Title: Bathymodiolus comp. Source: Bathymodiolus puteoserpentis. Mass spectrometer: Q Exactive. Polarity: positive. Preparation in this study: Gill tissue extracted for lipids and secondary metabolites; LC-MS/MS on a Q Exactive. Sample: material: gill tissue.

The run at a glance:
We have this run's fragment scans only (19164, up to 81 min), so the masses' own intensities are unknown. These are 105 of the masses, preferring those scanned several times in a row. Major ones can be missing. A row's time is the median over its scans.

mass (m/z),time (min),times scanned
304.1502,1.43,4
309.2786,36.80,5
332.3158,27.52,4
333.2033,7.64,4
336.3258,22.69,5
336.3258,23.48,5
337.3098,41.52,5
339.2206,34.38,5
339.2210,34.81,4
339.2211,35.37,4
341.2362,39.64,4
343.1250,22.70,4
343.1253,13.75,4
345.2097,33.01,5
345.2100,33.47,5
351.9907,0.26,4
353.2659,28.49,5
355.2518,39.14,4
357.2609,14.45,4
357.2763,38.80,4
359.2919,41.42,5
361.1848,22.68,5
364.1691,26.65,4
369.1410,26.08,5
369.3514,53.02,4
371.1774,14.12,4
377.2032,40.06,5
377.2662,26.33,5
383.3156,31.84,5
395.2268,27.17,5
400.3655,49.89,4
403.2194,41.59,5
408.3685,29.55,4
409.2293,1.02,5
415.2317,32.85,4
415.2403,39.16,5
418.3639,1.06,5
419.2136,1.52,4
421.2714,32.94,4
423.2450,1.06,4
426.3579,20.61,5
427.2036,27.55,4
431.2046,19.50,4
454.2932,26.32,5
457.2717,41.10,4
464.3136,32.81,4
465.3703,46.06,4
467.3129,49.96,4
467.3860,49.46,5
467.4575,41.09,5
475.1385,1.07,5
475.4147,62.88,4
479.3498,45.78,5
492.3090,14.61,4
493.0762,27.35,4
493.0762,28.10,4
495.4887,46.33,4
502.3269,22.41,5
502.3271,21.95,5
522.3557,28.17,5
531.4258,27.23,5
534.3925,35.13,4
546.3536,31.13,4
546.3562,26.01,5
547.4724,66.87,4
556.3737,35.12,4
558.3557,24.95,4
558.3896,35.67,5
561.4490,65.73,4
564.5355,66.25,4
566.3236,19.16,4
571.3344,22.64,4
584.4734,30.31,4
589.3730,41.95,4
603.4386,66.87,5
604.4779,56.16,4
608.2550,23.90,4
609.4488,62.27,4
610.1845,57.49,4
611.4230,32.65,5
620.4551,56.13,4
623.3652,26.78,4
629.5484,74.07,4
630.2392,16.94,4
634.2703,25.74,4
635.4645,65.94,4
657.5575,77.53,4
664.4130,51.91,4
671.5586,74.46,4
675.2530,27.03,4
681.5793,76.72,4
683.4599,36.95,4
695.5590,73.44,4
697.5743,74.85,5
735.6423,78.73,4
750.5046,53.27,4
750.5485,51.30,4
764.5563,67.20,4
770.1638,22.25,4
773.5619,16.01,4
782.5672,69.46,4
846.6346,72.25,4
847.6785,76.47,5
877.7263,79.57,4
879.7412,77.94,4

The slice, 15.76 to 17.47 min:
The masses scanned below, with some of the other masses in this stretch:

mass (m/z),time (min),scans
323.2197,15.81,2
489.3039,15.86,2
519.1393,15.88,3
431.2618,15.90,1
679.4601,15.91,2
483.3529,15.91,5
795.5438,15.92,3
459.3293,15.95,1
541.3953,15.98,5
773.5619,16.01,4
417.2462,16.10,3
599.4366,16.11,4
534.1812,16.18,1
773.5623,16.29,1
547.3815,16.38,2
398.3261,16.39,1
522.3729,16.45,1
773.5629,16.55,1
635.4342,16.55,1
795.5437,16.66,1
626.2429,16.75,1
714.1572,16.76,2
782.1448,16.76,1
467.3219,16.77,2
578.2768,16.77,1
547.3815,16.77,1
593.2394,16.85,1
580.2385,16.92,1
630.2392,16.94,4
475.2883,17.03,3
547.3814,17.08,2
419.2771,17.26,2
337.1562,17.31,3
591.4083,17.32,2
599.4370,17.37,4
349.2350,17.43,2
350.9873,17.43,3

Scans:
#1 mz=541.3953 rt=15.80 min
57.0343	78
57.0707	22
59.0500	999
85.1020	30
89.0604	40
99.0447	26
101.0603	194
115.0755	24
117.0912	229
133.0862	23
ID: Likely PPG (9), CC(O)COC(C)COC(C)COC(C)COC(C)COC(C)COC(C)COC(C)COC(C)CO (C27H56O10, [M+H]+). (p = 0.71).
Fragment ions: 117.0912 C6H13O2+; 101.0603 C5H9O2+; 89.0604 C4H9O2+ (piece *COC(C)CO); 59.0500 C3H7O+; 57.0343 C3H5O+
Ranked candidates for C27H56O10 [M+H]+: 0.71 PPG (9), CC(O)COC(C)COC(C)COC(C)COC(C)COC(C)COC(C)COC(C)COC(C)CO; 0.29 other

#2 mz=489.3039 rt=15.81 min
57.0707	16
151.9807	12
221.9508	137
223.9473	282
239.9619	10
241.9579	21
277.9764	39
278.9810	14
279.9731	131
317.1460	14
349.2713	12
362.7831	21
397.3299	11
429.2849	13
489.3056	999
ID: Ion formula probably C23H46NaO9+. Another ion of the same compound would help confirm this.

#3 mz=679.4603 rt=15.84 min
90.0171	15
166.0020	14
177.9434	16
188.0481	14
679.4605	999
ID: Composition C33H68NaO12+; not identified further. Another ion of the same compound would help confirm this.

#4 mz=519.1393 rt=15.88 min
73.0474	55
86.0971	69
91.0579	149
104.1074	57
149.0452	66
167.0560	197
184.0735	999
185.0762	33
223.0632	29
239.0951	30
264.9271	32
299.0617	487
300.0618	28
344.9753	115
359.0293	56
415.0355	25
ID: Reads as metal adduct ion. (p = 0.97)

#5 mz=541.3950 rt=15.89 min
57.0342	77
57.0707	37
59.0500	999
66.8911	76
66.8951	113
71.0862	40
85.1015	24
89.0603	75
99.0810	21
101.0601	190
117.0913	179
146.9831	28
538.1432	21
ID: [M+H]+ of C27H56O10; best candidate, uncertain: PPG (9), CC(O)COC(C)COC(C)COC(C)COC(C)COC(C)COC(C)COC(C)COC(C)CO. (p = 0.69).
Fragment ions: 117.0913 C6H13O2+; 101.0601 C5H9O2+; 89.0603 C4H9O2+; 71.0862 C5H11+; 59.0500 C3H7O+; 57.0342 C3H5O+
Ranked candidates for C27H56O10 [M+H]+: 0.69 PPG (9), CC(O)COC(C)COC(C)COC(C)COC(C)COC(C)COC(C)COC(C)COC(C)CO; 0.31 other

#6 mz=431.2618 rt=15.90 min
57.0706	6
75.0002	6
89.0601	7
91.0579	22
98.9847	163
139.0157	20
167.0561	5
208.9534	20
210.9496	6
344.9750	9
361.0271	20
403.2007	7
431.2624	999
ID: Likely formula C20H40O8 ([M+Na]+, ion C20H40NaO8+). Another ion of the same compound would help confirm this. (p = 0.88).
Fragment ions: 431.2624 C20H40NaO8+ precursor; 89.0601 C4H9O2+

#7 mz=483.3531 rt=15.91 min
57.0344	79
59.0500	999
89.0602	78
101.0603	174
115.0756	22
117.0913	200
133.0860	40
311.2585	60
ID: [M+H]+ of C24H50O9; best candidate, uncertain: PPG (8), CC(O)COC(C)COC(C)COC(C)COC(C)COC(C)COC(C)COC(C)CO. (p = 0.58). Class: Organooxygen compounds.
Fragment ions: 133.0860 C6H13O3+; 117.0913 C6H13O2+; 101.0603 C5H9O2+; 89.0602 C4H9O2+; 59.0500 C3H7O+; 57.0344 C3H5O+
Ranked candidates for C24H50O9 [M+H]+: 0.58 PPG (8), CC(O)COC(C)COC(C)COC(C)COC(C)COC(C)COC(C)COC(C)CO; 0.42 other

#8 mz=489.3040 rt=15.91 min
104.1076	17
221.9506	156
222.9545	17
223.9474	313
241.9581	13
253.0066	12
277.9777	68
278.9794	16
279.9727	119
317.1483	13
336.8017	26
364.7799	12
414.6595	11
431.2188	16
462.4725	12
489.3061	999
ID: Composition C23H46NaO9+; not identified further. Another ion of the same compound would help confirm this.

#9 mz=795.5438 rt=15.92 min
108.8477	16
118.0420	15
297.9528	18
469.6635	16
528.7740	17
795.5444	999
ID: Ion formula probably C39H80NaO14+. Another ion of the same compound would help confirm this.

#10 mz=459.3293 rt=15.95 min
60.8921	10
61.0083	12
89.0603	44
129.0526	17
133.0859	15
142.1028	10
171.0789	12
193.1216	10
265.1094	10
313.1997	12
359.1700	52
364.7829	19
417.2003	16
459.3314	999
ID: Ion formula probably C23H48NaO7+.

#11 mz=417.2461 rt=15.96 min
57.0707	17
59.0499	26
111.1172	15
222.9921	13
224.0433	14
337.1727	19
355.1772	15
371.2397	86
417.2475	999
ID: Small ions: 111.1172 C8H15+, 59.0499 C3H7O+.

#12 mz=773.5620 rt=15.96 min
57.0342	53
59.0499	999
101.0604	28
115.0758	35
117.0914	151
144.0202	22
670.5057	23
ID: Likely CC(O)COC(C)COC(C)COC(C)COC(C)COC(C)COC(C)COC(C)COC(C)COC(C)COC(C)COC(C)COC(C)CO (C39H80O14, [M+H]+). (p = 0.77).
Fragment ions: 117.0914 C6H13O2+; 59.0499 C3H7O+; 57.0342 C3H5O+
Ranked candidates for C39H80O14 [M+H]+: 0.77 CC(O)COC(C)COC(C)COC(C)COC(C)COC(C)COC(C)COC(C)COC(C)COC(C)COC(C)COC(C)COC(C)CO; 0.23 other

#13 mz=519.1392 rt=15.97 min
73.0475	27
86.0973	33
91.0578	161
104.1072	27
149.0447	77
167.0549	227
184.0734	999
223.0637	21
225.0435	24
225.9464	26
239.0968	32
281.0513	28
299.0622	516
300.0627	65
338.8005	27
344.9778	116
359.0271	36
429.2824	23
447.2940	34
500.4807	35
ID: Reads as metal adduct ion. (p = 0.97)

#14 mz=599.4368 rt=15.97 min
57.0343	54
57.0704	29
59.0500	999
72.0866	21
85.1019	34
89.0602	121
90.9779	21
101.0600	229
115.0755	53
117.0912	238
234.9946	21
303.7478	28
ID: Tentatively CC(O)COC(C)COC(C)COC(C)COC(C)COCC(C)OCC(C)OCC(C)OCC(C)OCC(C)O or a related isomer (C30H62O11, [M+H]+). (p = 0.52). Class: Organooxygen compounds.
Fragment ions: 117.0912 C6H13O2+; 115.0755 C6H11O2+; 101.0600 C5H9O2+; 89.0602 C4H9O2+; 59.0500 C3H7O+; 57.0343 C3H5O+

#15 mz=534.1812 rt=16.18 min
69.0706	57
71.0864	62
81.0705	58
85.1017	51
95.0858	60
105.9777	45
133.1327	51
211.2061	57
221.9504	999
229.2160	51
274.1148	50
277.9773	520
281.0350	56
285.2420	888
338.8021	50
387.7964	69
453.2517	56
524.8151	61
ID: Small ions: 95.0858 C7H11+, 85.1017 C6H13+, 81.0705 C6H9+, 71.0864 C5H11+, 69.0706 C5H9+.

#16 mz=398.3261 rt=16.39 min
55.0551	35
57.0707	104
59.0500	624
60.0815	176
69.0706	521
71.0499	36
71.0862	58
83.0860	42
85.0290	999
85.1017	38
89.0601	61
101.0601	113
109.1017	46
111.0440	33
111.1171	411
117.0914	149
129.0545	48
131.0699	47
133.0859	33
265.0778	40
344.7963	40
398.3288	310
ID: Composition C23H44NO4+; not identified further. (p = 1.00).
Fragment ions: 398.3288 C23H44NO4+ precursor; 131.0699 C6H11O3+; 129.0545 C6H9O3+; 117.0914 C6H13O2+; 111.1171 C8H15+; 109.1017 C8H13+; 101.0601 C5H9O2+; 85.0290 C4H5O2+; 83.0860 C6H11+; 71.0862 C5H11+; 69.0706 C5H9+; 60.0815 C3H10N+; 59.0500 C3H7O+; 57.0707 C4H9+

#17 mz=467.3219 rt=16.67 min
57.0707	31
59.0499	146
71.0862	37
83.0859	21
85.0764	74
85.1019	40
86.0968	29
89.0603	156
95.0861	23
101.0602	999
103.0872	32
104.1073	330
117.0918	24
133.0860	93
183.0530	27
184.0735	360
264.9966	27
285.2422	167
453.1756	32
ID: Small ions: 133.0860 C6H13O3+, 104.1073 C5H14NO+, 101.0602 C5H9O2+, 89.0603 C4H9O2+, 85.0764 C4H9N2+, 59.0499 C3H7O+. Often a marker: 104.1073 (choline), 89.0603 (polyethylene glycol unit); isomers are possible.

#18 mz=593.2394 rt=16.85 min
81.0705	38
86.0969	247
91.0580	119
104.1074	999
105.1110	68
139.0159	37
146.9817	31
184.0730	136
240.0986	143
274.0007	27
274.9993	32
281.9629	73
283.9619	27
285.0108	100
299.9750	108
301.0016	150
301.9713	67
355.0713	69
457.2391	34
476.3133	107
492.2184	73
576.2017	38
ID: Small ions: 104.1074 C5H14NO+, 86.0969 C5H12N+. Often a marker: 104.1074 (choline); isomers are possible.

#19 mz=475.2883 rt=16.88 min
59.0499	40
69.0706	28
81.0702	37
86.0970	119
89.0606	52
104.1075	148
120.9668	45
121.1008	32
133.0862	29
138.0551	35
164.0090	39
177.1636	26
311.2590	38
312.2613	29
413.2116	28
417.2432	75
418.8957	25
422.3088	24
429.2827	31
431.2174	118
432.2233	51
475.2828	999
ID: Small ions: 138.0551 C7H8NO2+, 133.0862 C6H13O3+, 104.1075 C5H14NO+, 89.0606 C4H9O2+, 86.0970 C5H12N+, 81.0702 C6H9+, 69.0706 C5H9+, 59.0499 C3H7O+. Often a marker: 133.0862 (polyethylene glycol unit), 104.1075 (choline), 89.0606 (polyethylene glycol unit); isomers are possible.

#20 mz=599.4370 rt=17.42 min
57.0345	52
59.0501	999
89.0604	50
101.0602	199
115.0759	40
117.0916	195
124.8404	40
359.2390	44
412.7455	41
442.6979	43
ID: Tentatively CC(O)COC(C)COC(C)COC(C)COC(C)COCC(C)OCC(C)OCC(C)OCC(C)OCC(C)O or a related isomer (C30H62O11, [M+H]+). (p = 0.52). Class: Organooxygen compounds.
Fragment ions: 117.0916 C6H13O2+; 115.0759 C6H11O2+; 101.0602 C5H9O2+; 89.0604 C4H9O2+; 59.0501 C3H7O+; 57.0345 C3H5O+

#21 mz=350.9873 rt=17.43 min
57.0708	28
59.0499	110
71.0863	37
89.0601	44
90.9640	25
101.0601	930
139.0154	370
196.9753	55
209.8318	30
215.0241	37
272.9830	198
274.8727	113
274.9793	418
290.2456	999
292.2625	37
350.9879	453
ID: Small ions: 101.0601 C5H9O2+, 59.0499 C3H7O+.

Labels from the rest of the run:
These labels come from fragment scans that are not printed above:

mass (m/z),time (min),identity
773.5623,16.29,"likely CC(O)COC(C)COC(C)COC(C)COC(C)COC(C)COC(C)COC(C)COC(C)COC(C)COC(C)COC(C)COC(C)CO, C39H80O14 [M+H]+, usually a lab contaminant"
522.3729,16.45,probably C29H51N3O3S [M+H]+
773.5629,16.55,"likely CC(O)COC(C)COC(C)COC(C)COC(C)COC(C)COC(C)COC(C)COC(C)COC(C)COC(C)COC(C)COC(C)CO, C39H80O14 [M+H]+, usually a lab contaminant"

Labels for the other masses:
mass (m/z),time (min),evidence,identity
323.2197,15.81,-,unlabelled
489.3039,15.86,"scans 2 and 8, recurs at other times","tentatively C23H46NaO9+ (perhaps background, or a peak's tail)"
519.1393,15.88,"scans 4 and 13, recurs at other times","probably a metal adduct ion (perhaps background, or a peak's tail)"
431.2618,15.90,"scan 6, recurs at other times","probably C20H40O8 [M+Na]+ (perhaps background, or a peak's tail)"
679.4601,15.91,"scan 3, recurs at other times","probably C33H68NaO12+ (perhaps background, or a peak's tail)"
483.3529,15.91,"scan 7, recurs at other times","tentatively PPG (8), C24H50O9 [M+H]+, usually a lab contaminant (perhaps background, or a peak's tail)"
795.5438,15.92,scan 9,tentatively C39H80NaO14+
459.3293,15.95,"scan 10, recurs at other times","tentatively C23H48NaO7+ (perhaps background, or a peak's tail)"
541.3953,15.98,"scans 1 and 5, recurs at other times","likely PPG (9), C27H56O10 [M+H]+, usually a lab contaminant (perhaps background, or a peak's tail)"
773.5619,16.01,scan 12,"likely CC(O)COC(C)COC(C)COC(C)COC(C)COC(C)COC(C)COC(C)COC(C)COC(C)COC(C)COC(C)COC(C)CO, C39H80O14 [M+H]+, usually a lab contaminant"
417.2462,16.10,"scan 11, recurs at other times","unlabelled (perhaps background, or a peak's tail)"
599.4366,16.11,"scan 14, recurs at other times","tentatively CC(O)COC(C)COC(C)COC(C)COC(C)COCC(C)OCC(C)OCC(C)OCC(C)OCC(C)O or an isomer, C30H62O11 [M+H]+, usually a lab contaminant (perhaps background, or a peak's tail)"
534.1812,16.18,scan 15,unlabelled
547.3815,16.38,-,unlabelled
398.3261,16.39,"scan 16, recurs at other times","C23H44NO4+ (perhaps background, or a peak's tail)"
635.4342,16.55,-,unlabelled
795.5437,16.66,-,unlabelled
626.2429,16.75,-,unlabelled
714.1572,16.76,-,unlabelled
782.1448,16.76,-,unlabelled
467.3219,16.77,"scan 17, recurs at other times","unlabelled (perhaps background, or a peak's tail)"
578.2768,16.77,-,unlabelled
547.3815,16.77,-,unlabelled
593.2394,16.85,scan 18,unlabelled
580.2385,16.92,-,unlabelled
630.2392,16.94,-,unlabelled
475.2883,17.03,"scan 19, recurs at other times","unlabelled (perhaps background, or a peak's tail)"
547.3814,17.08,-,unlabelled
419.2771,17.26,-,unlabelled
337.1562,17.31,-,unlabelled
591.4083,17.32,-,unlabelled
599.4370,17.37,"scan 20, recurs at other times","tentatively CC(O)COC(C)COC(C)COC(C)COC(C)COCC(C)OCC(C)OCC(C)OCC(C)OCC(C)O or an isomer, C30H62O11 [M+H]+, usually a lab contaminant (perhaps background, or a peak's tail)"
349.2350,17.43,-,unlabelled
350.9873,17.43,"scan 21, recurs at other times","unlabelled (perhaps background, or a peak's tail)"